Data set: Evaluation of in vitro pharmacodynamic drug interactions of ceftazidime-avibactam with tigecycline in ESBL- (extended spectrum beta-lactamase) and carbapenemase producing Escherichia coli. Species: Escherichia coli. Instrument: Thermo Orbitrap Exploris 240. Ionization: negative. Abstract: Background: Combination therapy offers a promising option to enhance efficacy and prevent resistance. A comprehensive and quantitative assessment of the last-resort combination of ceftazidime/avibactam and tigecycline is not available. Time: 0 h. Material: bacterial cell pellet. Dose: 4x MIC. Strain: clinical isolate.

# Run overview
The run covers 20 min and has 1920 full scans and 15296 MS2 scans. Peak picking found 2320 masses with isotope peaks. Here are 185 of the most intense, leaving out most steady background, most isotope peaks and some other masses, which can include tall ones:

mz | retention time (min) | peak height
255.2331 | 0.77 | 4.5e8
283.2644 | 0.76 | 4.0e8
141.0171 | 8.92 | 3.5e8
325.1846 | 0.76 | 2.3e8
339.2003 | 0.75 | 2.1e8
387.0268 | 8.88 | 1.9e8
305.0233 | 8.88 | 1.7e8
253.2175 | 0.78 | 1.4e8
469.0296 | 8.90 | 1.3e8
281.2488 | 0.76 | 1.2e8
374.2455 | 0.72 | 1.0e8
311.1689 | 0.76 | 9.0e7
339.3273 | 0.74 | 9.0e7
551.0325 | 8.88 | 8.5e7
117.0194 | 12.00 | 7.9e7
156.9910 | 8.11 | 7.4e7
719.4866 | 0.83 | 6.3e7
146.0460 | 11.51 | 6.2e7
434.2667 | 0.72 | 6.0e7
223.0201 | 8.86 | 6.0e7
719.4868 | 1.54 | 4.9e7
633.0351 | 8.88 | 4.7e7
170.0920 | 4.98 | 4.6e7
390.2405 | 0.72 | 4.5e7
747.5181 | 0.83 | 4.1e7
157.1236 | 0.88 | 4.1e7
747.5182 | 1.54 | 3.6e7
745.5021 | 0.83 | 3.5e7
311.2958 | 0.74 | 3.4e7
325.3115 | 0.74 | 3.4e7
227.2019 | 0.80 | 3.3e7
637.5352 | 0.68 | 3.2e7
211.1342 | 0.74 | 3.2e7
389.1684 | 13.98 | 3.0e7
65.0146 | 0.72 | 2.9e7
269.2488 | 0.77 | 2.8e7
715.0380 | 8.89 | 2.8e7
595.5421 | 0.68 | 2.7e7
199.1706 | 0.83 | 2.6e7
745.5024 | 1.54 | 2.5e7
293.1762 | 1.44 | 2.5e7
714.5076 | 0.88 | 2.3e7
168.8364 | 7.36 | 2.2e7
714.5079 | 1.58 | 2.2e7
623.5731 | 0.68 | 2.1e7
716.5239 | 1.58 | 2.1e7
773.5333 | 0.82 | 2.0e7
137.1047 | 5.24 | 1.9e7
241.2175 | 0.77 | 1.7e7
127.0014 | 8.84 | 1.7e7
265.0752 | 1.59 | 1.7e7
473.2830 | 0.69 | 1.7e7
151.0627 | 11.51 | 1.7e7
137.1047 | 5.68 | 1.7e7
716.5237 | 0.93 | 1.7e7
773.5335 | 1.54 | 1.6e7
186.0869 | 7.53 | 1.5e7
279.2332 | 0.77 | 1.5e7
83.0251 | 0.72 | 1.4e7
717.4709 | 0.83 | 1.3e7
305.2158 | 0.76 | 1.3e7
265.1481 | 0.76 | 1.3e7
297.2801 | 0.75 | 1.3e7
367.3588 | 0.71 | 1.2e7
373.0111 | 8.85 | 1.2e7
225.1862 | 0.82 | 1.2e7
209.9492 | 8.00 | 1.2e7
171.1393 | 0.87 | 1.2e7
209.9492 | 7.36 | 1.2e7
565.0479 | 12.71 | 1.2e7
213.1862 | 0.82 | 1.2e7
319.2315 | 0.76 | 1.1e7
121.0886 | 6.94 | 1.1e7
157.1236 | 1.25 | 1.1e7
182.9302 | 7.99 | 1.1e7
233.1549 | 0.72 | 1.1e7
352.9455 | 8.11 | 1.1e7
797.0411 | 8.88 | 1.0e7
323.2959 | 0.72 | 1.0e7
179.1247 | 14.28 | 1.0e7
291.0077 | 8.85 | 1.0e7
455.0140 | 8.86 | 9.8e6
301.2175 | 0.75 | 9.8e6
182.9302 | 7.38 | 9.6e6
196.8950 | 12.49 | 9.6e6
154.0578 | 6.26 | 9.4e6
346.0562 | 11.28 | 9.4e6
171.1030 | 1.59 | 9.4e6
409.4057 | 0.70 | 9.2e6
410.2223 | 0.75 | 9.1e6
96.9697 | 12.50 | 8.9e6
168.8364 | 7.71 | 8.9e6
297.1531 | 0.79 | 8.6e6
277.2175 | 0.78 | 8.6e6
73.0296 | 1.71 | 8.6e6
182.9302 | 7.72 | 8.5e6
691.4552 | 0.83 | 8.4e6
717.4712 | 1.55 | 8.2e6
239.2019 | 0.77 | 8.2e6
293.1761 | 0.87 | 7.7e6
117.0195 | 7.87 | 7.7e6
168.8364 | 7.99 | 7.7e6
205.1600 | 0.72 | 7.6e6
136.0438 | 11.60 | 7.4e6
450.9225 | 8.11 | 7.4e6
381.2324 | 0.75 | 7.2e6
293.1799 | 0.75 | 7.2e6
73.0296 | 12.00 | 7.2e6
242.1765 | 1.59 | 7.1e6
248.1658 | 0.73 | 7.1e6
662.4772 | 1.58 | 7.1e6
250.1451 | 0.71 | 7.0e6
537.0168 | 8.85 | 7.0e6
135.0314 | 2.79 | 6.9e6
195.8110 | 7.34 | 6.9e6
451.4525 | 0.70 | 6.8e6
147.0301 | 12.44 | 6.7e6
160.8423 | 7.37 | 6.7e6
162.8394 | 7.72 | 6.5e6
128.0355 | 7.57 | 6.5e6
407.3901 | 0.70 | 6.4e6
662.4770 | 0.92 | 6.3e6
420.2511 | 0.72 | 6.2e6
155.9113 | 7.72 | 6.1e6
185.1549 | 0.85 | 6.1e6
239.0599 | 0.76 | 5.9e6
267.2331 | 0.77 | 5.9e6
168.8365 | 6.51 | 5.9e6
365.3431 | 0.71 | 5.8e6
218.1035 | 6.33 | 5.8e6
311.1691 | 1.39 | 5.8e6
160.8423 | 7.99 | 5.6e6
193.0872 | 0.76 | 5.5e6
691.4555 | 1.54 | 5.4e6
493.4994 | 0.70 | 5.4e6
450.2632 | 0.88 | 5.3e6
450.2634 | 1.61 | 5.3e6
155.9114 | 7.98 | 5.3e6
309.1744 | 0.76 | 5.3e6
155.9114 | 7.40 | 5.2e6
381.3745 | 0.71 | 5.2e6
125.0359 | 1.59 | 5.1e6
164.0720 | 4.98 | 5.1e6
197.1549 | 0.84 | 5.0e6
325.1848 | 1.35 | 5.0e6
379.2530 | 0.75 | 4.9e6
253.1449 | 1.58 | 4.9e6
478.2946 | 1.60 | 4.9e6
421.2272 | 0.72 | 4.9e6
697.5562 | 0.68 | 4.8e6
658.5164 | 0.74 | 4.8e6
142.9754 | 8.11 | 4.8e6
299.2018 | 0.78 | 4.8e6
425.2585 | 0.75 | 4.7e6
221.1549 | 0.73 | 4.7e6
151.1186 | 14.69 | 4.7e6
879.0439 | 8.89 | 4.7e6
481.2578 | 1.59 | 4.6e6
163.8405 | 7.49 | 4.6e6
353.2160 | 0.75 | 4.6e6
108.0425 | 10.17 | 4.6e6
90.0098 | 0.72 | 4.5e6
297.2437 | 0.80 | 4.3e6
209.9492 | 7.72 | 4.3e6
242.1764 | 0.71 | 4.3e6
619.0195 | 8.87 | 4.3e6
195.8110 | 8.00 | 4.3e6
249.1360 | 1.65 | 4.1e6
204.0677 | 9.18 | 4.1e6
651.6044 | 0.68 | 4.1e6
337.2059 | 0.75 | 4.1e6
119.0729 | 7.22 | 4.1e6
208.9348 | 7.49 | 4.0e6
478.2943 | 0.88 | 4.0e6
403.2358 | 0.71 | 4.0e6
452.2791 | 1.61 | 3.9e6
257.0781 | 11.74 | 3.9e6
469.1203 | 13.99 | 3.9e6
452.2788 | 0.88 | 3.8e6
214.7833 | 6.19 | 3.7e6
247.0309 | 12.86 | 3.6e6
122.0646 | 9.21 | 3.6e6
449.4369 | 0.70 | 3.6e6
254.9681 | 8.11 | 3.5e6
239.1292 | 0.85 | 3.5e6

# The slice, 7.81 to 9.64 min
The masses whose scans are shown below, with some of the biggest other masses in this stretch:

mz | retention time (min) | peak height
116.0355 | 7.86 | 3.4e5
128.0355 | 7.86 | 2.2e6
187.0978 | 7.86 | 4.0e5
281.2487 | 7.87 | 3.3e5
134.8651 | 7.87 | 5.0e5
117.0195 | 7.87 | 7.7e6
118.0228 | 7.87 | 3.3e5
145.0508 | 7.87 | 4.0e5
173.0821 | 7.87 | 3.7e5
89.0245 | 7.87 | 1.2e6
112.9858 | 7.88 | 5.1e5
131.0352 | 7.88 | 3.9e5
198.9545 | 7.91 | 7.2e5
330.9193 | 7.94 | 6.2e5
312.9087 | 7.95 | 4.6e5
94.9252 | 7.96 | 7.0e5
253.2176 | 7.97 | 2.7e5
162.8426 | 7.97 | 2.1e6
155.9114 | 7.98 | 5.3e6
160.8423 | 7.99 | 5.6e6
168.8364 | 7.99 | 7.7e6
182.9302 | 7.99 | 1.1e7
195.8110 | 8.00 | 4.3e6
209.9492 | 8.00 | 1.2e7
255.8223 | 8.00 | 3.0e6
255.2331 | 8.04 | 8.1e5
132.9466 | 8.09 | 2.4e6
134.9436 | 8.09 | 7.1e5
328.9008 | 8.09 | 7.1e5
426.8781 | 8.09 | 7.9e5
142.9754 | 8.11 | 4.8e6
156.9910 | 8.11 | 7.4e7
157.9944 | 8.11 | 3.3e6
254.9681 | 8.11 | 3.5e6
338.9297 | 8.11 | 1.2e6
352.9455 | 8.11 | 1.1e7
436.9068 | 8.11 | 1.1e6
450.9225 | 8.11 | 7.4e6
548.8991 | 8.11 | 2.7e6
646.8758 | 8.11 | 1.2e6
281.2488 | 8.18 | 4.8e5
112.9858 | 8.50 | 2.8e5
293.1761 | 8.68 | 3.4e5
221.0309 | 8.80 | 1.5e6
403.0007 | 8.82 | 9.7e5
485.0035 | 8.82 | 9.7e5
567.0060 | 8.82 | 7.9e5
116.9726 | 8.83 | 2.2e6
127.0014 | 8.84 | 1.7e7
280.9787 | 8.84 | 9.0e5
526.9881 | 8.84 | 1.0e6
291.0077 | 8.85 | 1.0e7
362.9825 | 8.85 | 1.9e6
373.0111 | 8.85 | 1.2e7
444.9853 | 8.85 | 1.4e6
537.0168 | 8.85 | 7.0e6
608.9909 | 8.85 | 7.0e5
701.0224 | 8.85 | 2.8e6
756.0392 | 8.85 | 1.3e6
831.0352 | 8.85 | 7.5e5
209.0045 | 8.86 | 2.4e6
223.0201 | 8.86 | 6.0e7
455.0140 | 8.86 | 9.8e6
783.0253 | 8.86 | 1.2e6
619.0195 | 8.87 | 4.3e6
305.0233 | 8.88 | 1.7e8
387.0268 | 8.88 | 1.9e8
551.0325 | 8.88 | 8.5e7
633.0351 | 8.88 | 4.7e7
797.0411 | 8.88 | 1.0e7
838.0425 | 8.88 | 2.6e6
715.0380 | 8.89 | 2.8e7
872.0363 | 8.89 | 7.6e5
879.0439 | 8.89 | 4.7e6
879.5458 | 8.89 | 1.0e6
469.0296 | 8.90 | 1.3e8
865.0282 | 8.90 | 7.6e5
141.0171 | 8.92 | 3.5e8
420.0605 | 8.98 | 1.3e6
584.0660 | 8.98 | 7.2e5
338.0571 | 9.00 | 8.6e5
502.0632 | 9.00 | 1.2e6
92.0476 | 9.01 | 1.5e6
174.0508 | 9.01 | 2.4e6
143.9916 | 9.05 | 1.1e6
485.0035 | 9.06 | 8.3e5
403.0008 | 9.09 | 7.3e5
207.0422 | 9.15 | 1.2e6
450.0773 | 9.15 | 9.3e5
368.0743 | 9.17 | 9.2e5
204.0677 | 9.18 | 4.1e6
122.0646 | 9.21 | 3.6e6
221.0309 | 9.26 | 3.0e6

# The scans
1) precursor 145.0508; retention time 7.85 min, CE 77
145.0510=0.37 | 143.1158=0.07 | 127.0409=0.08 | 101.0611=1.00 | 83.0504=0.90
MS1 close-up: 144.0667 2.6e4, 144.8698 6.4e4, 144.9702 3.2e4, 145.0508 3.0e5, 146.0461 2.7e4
Composition C6H9O4-; not identified further.
Assigned peaks:
- 83.0504 C5H7O- (loss of CH2O3)
- 101.0611 C5H9O2- (loss of CO2)
- 127.0409 C6H7O3- (loss of H2O)
- 145.0510 precursor

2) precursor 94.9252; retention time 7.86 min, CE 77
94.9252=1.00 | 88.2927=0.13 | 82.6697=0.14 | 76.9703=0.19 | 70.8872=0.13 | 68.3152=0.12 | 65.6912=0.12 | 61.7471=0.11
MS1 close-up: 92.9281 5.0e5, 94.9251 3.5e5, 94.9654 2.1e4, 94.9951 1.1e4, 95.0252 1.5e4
Reads as inorganic or metal-containing ion. A better scan would help confirm this.

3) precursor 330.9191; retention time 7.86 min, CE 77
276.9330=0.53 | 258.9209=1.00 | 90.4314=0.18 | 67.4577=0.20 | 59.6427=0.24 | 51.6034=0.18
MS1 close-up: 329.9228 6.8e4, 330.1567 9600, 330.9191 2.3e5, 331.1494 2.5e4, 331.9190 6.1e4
Reads as inorganic or metal-containing ion.

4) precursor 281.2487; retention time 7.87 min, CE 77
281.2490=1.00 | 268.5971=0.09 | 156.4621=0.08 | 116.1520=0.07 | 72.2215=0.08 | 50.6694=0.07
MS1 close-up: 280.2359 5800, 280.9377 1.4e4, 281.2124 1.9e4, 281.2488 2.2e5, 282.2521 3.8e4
Composition C18H33O2-; not identified further. A better scan would help confirm this.

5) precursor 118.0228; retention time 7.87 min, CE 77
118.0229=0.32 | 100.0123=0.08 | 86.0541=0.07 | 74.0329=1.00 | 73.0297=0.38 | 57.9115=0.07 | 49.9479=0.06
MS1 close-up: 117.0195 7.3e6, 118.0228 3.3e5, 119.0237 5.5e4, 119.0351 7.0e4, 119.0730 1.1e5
Composition C4H5O4-; not identified further. What was isolated is the M+1 isotope of that ion.

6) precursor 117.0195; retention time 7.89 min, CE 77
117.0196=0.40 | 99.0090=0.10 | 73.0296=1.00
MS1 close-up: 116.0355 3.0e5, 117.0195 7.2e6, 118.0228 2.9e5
Tentatively Succinic acid, O=C(O)CCC(=O)O (C4H6O4, [M-H]-).
Assigned peaks:
- 73.0296 C3H5O2- (loss of CO2)
- 99.0090 C4H3O3- (loss of H2O)
- 117.0196 precursor
Structure candidates for C4H6O4 [M-H]-, most likely first:
- Succinic acid, O=C(O)CCC(=O)O: 50%
- something else: 50%

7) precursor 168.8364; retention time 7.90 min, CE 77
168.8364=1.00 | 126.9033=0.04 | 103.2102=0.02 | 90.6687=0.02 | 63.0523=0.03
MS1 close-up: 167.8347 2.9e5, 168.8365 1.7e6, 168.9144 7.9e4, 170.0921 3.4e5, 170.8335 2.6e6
Reads as inorganic or metal-containing ion. A better scan would help confirm this.

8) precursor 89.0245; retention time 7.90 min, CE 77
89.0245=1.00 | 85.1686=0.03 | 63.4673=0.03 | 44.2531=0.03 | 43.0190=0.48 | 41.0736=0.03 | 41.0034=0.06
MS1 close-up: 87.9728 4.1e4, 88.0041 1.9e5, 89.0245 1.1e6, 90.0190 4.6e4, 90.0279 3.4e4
Composition C3H5O3-; not identified further.
Assigned peaks:
- 41.0034 C2HO- (loss of CH4O2)
- 43.0190 C2H3O- (loss of CH2O2)
- 89.0245 precursor

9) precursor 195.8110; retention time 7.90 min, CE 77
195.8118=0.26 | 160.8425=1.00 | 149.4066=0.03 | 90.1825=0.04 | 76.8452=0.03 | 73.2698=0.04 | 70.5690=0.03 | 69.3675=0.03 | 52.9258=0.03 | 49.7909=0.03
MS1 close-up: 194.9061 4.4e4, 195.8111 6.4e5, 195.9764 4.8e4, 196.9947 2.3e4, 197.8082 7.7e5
Reads as inorganic or metal-containing ion. A better scan would help confirm this.

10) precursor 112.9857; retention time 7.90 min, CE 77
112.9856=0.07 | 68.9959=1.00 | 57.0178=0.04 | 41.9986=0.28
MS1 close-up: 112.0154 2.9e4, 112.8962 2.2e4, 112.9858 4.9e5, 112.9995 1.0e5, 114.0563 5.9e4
Ion C2F3O2-, likely [M-H]- of C2HF3O2; structure open.
Assigned peaks:
- 68.9959 CF3- (loss of CO2)
- 112.9856 precursor
Structure candidates for C2HF3O2 [M-H]-, most likely first:
- Trifluoroacetic acid, O=C(O)C(F)(F)F: 49%
- 2,2-difluoro-2-hydroxyacetyl fluoride, O=C(F)C(O)(F)F: 11%
- difluoromethyl carbonofluoridate, O=C(F)OC(F)F: 6%
- something else: 34%

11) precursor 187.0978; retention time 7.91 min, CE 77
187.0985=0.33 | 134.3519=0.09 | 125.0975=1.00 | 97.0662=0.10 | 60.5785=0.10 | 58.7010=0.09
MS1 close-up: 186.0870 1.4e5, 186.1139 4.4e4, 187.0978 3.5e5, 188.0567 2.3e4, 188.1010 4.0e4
Azelaic acid, O=C(O)CCCCCCCC(=O)O; C9H16O4, [M-H]-. No standard was run.
Assigned peaks:
- 97.0662 C6H9O- (loss of C3H6O3)
- 125.0975 C8H13O- (loss of CH2O3)
- 187.0985 precursor
Structure candidates for C9H16O4 [M-H]-, most likely first:
- Azelaic acid, O=C(O)CCCCCCCC(=O)O: 91%
- something else: 9%

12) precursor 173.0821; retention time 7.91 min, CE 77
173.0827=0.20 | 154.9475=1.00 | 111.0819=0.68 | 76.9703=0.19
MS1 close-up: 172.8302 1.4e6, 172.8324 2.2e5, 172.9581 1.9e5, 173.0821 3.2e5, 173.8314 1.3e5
Ion C8H13O4-, likely [M-H]- of C8H14O4; structure open. The spectrum may be mixed.

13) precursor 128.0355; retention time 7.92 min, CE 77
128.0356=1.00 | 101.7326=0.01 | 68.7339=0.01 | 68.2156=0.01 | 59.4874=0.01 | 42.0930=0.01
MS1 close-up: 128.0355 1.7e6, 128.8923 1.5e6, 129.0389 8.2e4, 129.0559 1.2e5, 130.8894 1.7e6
Composition C5H6NO3-; not identified further. A better scan would help confirm this.

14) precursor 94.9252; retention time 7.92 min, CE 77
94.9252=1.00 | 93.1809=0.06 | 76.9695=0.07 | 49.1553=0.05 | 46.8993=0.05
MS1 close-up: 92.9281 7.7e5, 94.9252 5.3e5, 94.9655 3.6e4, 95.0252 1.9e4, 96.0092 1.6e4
Reads as inorganic or metal-containing ion. A better scan would help confirm this.

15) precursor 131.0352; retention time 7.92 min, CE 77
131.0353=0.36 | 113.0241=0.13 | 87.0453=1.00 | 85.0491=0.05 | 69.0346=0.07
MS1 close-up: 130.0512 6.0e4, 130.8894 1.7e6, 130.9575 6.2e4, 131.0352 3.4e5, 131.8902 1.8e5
Tentatively Glutaric acid, O=C(O)CCCC(=O)O (C5H8O4, [M-H]-). The spectrum may be mixed.
Assigned peaks:
- 69.0346 C4H5O- (loss of CH2O3)
- 87.0453 C4H7O2- (loss of CO2)
- 113.0241 C5H5O3- (loss of H2O)
- 131.0353 precursor
Structure candidates for C5H8O4 [M-H]-, most likely first:
- Glutaric acid, O=C(O)CCCC(=O)O: 52%
- Methylsuccinic acid, CC(CC(=O)O)C(=O)O: 4%
- 2-hydroxy-2-methyl-3-oxobutanoic acid, CC(=O)C(C)(O)C(=O)O: 3%
- something else: 41%

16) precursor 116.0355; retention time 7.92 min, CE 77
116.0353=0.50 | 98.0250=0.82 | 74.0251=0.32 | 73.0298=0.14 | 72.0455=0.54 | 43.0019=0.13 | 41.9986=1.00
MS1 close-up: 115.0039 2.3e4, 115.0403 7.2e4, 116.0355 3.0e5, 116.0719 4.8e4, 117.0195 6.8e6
Composition C4H6NO3-; not identified further.
Assigned peaks:
- 41.9986 CNO- (loss of C3H6O2)
- 72.0455 C3H6NO- (loss of CO2)
- 73.0298 C3H5O2- (loss of HNCO)
- 74.0251 C2H4NO2- (loss of C2H2O)
- 98.0250 C4H4NO2- (loss of H2O)
- 116.0353 precursor

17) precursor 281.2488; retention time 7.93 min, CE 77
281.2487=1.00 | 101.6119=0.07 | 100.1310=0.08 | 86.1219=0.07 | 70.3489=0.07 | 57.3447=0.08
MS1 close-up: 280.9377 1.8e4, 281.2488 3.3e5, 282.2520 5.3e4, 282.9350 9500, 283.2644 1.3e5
Composition C18H33O2-; not identified further. A better scan would help confirm this.

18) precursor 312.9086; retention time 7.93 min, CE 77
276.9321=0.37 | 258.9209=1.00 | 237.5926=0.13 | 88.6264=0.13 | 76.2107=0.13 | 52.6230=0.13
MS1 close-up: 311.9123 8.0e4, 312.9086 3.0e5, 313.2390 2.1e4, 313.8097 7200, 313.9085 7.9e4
Reads as inorganic or metal-containing ion. A better scan would help confirm this.

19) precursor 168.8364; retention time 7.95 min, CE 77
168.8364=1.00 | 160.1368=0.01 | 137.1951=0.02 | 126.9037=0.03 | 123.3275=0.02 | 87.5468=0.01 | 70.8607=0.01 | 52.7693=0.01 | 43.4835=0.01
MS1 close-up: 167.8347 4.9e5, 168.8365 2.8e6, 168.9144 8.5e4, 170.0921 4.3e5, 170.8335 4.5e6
Reads as inorganic or metal-containing ion. A better scan would help confirm this.

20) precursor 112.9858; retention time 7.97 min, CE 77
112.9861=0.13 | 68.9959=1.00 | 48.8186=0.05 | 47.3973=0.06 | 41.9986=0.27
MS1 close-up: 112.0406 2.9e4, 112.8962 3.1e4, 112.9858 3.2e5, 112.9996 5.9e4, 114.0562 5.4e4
Tentatively Trifluoroacetic acid, O=C(O)C(F)(F)F (C2HF3O2, [M-H]-).
Assigned peaks:
- 68.9959 CF3- (loss of CO2)
- 112.9861 precursor
Structure candidates for C2HF3O2 [M-H]-, most likely first:
- Trifluoroacetic acid, O=C(O)C(F)(F)F: 64%
- something else: 36%

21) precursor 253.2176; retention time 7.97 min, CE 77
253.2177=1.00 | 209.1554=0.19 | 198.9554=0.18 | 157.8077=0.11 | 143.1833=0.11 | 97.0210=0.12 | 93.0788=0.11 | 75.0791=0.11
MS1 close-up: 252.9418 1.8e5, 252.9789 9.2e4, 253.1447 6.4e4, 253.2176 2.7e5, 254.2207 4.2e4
Tentatively the lipid FA 16:1 (C16H30O2, [M-H]-). The spectrum may be mixed.

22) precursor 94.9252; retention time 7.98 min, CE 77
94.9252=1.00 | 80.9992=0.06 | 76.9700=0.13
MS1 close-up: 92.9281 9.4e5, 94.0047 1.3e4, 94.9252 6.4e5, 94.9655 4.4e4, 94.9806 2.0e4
Reads as inorganic or metal-containing ion. A better scan would help confirm this.

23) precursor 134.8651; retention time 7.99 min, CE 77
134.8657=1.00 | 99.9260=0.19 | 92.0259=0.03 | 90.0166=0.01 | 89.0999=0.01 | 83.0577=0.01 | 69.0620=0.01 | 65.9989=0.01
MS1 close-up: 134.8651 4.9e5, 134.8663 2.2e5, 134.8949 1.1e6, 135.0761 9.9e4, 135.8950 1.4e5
Reads as inorganic or metal-containing ion. A better scan would help confirm this. The spectrum may be mixed.

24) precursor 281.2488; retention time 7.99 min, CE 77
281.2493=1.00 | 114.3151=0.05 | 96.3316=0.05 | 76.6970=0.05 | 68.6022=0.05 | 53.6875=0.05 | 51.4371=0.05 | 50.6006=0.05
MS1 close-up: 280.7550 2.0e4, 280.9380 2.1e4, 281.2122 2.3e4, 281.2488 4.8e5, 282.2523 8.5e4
Composition C18H33O2-; not identified further. A better scan would help confirm this.

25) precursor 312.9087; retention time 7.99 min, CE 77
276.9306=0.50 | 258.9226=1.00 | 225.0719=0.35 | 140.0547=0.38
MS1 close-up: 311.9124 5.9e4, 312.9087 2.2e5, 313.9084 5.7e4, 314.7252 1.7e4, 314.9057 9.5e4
Reads as inorganic or metal-containing ion.

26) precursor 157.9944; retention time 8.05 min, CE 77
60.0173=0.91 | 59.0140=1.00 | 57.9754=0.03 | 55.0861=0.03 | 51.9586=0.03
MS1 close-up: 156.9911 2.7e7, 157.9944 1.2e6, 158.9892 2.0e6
Neutral losses: H3PO4 to 60.0173.

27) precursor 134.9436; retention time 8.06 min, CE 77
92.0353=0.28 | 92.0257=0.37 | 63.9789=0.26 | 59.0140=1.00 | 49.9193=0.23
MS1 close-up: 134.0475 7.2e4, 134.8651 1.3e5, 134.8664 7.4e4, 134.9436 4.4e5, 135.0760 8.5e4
No annotation.

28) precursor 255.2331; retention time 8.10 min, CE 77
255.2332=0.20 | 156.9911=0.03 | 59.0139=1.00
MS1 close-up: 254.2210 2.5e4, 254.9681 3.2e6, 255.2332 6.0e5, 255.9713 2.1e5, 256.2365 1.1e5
Ion C16H31O2-, likely [M-H]- of C16H32O2; structure open.
Assigned peaks:
- 59.0139 C2H3O2- (loss of C14H28)
- 255.2332 precursor

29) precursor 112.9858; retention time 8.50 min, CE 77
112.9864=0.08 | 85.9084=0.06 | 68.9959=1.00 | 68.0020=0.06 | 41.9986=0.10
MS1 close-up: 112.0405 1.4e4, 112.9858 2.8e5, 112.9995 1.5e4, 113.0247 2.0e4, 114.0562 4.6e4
Ion C2F3O2-, likely [M-H]- of C2HF3O2; structure open.
Assigned peaks:
- 68.9959 CF3- (loss of CO2)
- 112.9864 precursor
Structure candidates for C2HF3O2 [M-H]-, most likely first:
- Trifluoroacetic acid, O=C(O)C(F)(F)F: 49%
- 2,2-difluoro-2-hydroxyacetyl fluoride, O=C(F)C(O)(F)F: 9%
- 3,3,4-trifluorodioxetane, FC1OOC1(F)F: 4%
- something else: 38%

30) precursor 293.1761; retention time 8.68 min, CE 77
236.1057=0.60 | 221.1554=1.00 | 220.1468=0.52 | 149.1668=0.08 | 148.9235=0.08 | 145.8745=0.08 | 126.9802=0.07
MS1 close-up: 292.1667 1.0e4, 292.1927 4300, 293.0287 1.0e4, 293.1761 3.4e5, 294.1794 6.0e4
Formula only (level 4): ion C17H25O4-; adduct uncertain.
Assigned peaks:
- 220.1468 C14H20O2-•
- 221.1554 C14H21O2- (loss of C3H4O2)
- 236.1057 C13H16O4-•

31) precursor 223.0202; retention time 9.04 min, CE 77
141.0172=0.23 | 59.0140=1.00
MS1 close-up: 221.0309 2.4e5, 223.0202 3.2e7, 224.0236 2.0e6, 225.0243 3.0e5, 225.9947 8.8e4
Reads as salt cluster ion (C6H9O6Na2-).

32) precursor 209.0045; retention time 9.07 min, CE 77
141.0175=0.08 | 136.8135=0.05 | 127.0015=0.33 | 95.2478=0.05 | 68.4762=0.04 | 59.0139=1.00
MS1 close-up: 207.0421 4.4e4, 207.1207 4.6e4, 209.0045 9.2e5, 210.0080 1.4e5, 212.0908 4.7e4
Reads as salt cluster ion (C5H7O6Na2-).

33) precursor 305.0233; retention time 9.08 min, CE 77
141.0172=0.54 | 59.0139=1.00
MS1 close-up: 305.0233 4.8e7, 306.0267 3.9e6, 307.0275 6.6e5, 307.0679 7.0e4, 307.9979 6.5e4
Reads as salt cluster ion (C8H12O8Na3-).

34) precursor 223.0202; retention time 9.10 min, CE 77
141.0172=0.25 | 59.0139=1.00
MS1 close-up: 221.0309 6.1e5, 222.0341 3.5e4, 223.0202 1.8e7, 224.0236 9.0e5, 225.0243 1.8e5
Reads as salt cluster ion (C6H9O6Na2-).

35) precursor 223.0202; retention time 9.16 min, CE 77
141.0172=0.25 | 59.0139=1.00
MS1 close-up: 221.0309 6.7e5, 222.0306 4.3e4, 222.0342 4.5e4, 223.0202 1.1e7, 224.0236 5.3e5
Reads as salt cluster ion (C6H9O6Na2-).

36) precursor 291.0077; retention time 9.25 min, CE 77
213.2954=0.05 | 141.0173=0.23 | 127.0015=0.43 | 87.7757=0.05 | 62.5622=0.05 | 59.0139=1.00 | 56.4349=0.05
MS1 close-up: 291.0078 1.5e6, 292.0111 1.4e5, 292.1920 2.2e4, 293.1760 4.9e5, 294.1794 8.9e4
Composition C7H14Cl2N2O4P-; not identified further. A better scan would help confirm this.

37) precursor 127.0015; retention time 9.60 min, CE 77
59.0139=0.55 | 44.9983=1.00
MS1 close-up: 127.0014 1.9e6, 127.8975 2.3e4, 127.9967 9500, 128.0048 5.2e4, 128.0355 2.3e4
Reads as salt cluster ion (C3H4O4Na-). A better scan would help confirm this.

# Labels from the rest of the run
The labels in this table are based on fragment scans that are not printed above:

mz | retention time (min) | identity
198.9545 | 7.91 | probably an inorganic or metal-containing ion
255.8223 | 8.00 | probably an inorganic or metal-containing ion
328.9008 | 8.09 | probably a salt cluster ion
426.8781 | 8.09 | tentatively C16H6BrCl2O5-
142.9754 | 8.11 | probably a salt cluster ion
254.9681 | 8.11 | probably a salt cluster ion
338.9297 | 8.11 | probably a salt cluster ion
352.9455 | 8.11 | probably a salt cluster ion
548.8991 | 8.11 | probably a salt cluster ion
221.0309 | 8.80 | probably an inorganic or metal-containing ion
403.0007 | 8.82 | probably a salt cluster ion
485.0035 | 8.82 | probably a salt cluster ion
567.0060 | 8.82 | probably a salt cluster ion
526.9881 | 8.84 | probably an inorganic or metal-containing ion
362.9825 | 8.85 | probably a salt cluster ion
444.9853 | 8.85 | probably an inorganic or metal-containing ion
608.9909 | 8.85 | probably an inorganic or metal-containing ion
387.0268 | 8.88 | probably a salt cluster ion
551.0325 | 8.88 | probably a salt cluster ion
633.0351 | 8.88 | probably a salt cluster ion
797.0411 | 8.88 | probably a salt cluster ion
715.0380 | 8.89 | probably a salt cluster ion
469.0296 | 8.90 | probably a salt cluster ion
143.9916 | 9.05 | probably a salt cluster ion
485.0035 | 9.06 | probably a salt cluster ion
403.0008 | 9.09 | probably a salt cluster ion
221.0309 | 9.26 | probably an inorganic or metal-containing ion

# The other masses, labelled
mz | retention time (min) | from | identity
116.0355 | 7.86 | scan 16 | C4H6NO3-
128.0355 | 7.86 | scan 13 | probably C5H6NO3-
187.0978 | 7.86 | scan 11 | Azelaic acid, C9H16O4 [M-H]-
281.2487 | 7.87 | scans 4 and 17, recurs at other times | probably C18H33O2- (perhaps background, or a peak's tail)
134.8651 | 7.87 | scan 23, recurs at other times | probably an inorganic or metal-containing ion (perhaps background, or a peak's tail)
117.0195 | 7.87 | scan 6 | tentatively Succinic acid, C4H6O4 [M-H]-
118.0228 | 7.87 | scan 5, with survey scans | probably an isotope peak of 117.0195
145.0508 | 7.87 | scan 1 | C6H9O4-
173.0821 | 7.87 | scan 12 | probably C8H14O4 [M-H]- (the spectrum may be mixed)
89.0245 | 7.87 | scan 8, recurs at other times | C3H5O3- (perhaps background, or a peak's tail)
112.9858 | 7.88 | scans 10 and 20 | tentatively Trifluoroacetic acid, C2HF3O2 [M-H]-, usually a lab contaminant
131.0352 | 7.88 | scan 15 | tentatively Glutaric acid, C5H8O4 [M-H]- (the spectrum may be mixed)
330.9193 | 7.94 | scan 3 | probably an inorganic or metal-containing ion
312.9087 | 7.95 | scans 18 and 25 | probably an inorganic or metal-containing ion
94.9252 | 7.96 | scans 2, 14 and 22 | probably an inorganic or metal-containing ion
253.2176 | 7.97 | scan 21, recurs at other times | tentatively FA 16:1, C16H30O2 [M-H]- (the spectrum may be mixed) (perhaps background, or a peak's tail)
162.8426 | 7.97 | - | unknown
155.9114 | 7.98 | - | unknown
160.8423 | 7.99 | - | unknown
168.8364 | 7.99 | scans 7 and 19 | probably an inorganic or metal-containing ion
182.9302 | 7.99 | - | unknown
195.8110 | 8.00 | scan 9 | probably an inorganic or metal-containing ion
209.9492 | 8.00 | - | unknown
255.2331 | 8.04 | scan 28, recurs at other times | probably C16H32O2 [M-H]- (perhaps background, or a peak's tail)
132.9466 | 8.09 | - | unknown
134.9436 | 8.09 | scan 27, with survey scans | probably an isotope peak of 132.9466
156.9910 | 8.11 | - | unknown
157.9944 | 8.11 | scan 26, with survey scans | probably an isotope peak of 156.9910
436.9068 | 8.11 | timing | probably [M+HCOO]- of the molecule that gives 426.8781 (tentatively C16H6BrClO5)
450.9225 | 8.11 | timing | probably [M+CH3COO]- of the molecule that gives 426.8781 (tentatively C16H6BrClO5)
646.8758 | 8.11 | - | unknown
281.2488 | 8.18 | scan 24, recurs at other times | probably C18H33O2- (perhaps background, or a peak's tail)
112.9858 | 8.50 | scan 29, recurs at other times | probably C2HF3O2 [M-H]- (perhaps background, or a peak's tail)
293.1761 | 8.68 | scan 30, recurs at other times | C17H25O4- (perhaps background, or a peak's tail)
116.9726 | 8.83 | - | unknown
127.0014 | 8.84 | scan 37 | probably a salt cluster ion
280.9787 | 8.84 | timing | probably [M+Cl]- of the molecule that gives 291.0077 (C6H13Cl2N2O2P)
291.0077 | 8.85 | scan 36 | probably C7H14Cl2N2O4P-, which with 305.0233 and 280.9787 fits [M+HCOO]- of C6H13Cl2N2O2P
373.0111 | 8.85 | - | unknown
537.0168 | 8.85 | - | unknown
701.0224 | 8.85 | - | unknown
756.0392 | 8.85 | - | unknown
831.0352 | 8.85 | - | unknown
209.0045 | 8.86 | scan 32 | probably a salt cluster ion
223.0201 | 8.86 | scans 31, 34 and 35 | probably a salt cluster ion
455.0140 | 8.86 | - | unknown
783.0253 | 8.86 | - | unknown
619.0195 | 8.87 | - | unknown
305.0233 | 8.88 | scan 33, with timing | probably [M+CH3COO]- of the molecule that gives 291.0077 (C6H13Cl2N2O2P)
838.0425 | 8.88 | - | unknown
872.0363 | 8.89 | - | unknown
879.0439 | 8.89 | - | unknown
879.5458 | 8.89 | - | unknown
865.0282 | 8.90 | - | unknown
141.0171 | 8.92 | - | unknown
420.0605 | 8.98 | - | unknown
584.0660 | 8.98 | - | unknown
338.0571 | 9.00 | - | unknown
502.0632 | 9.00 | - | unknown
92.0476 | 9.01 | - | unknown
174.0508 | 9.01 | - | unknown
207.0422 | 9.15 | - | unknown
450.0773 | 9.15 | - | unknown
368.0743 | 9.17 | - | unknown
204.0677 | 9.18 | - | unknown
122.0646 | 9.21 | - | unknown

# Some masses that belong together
- At 8.09 min, 3 masses probably come from one molecule, C16H6BrClO5: 426.8781 [M+Cl]-, 436.9068 [M+HCOO]- and 450.9225 [M+CH3COO]-.
- At 8.85 min, 3 masses probably come from one molecule, C6H13Cl2N2O2P: 291.0077 [M+HCOO]-, 305.0233 [M+CH3COO]- and 280.9787 [M+Cl]-.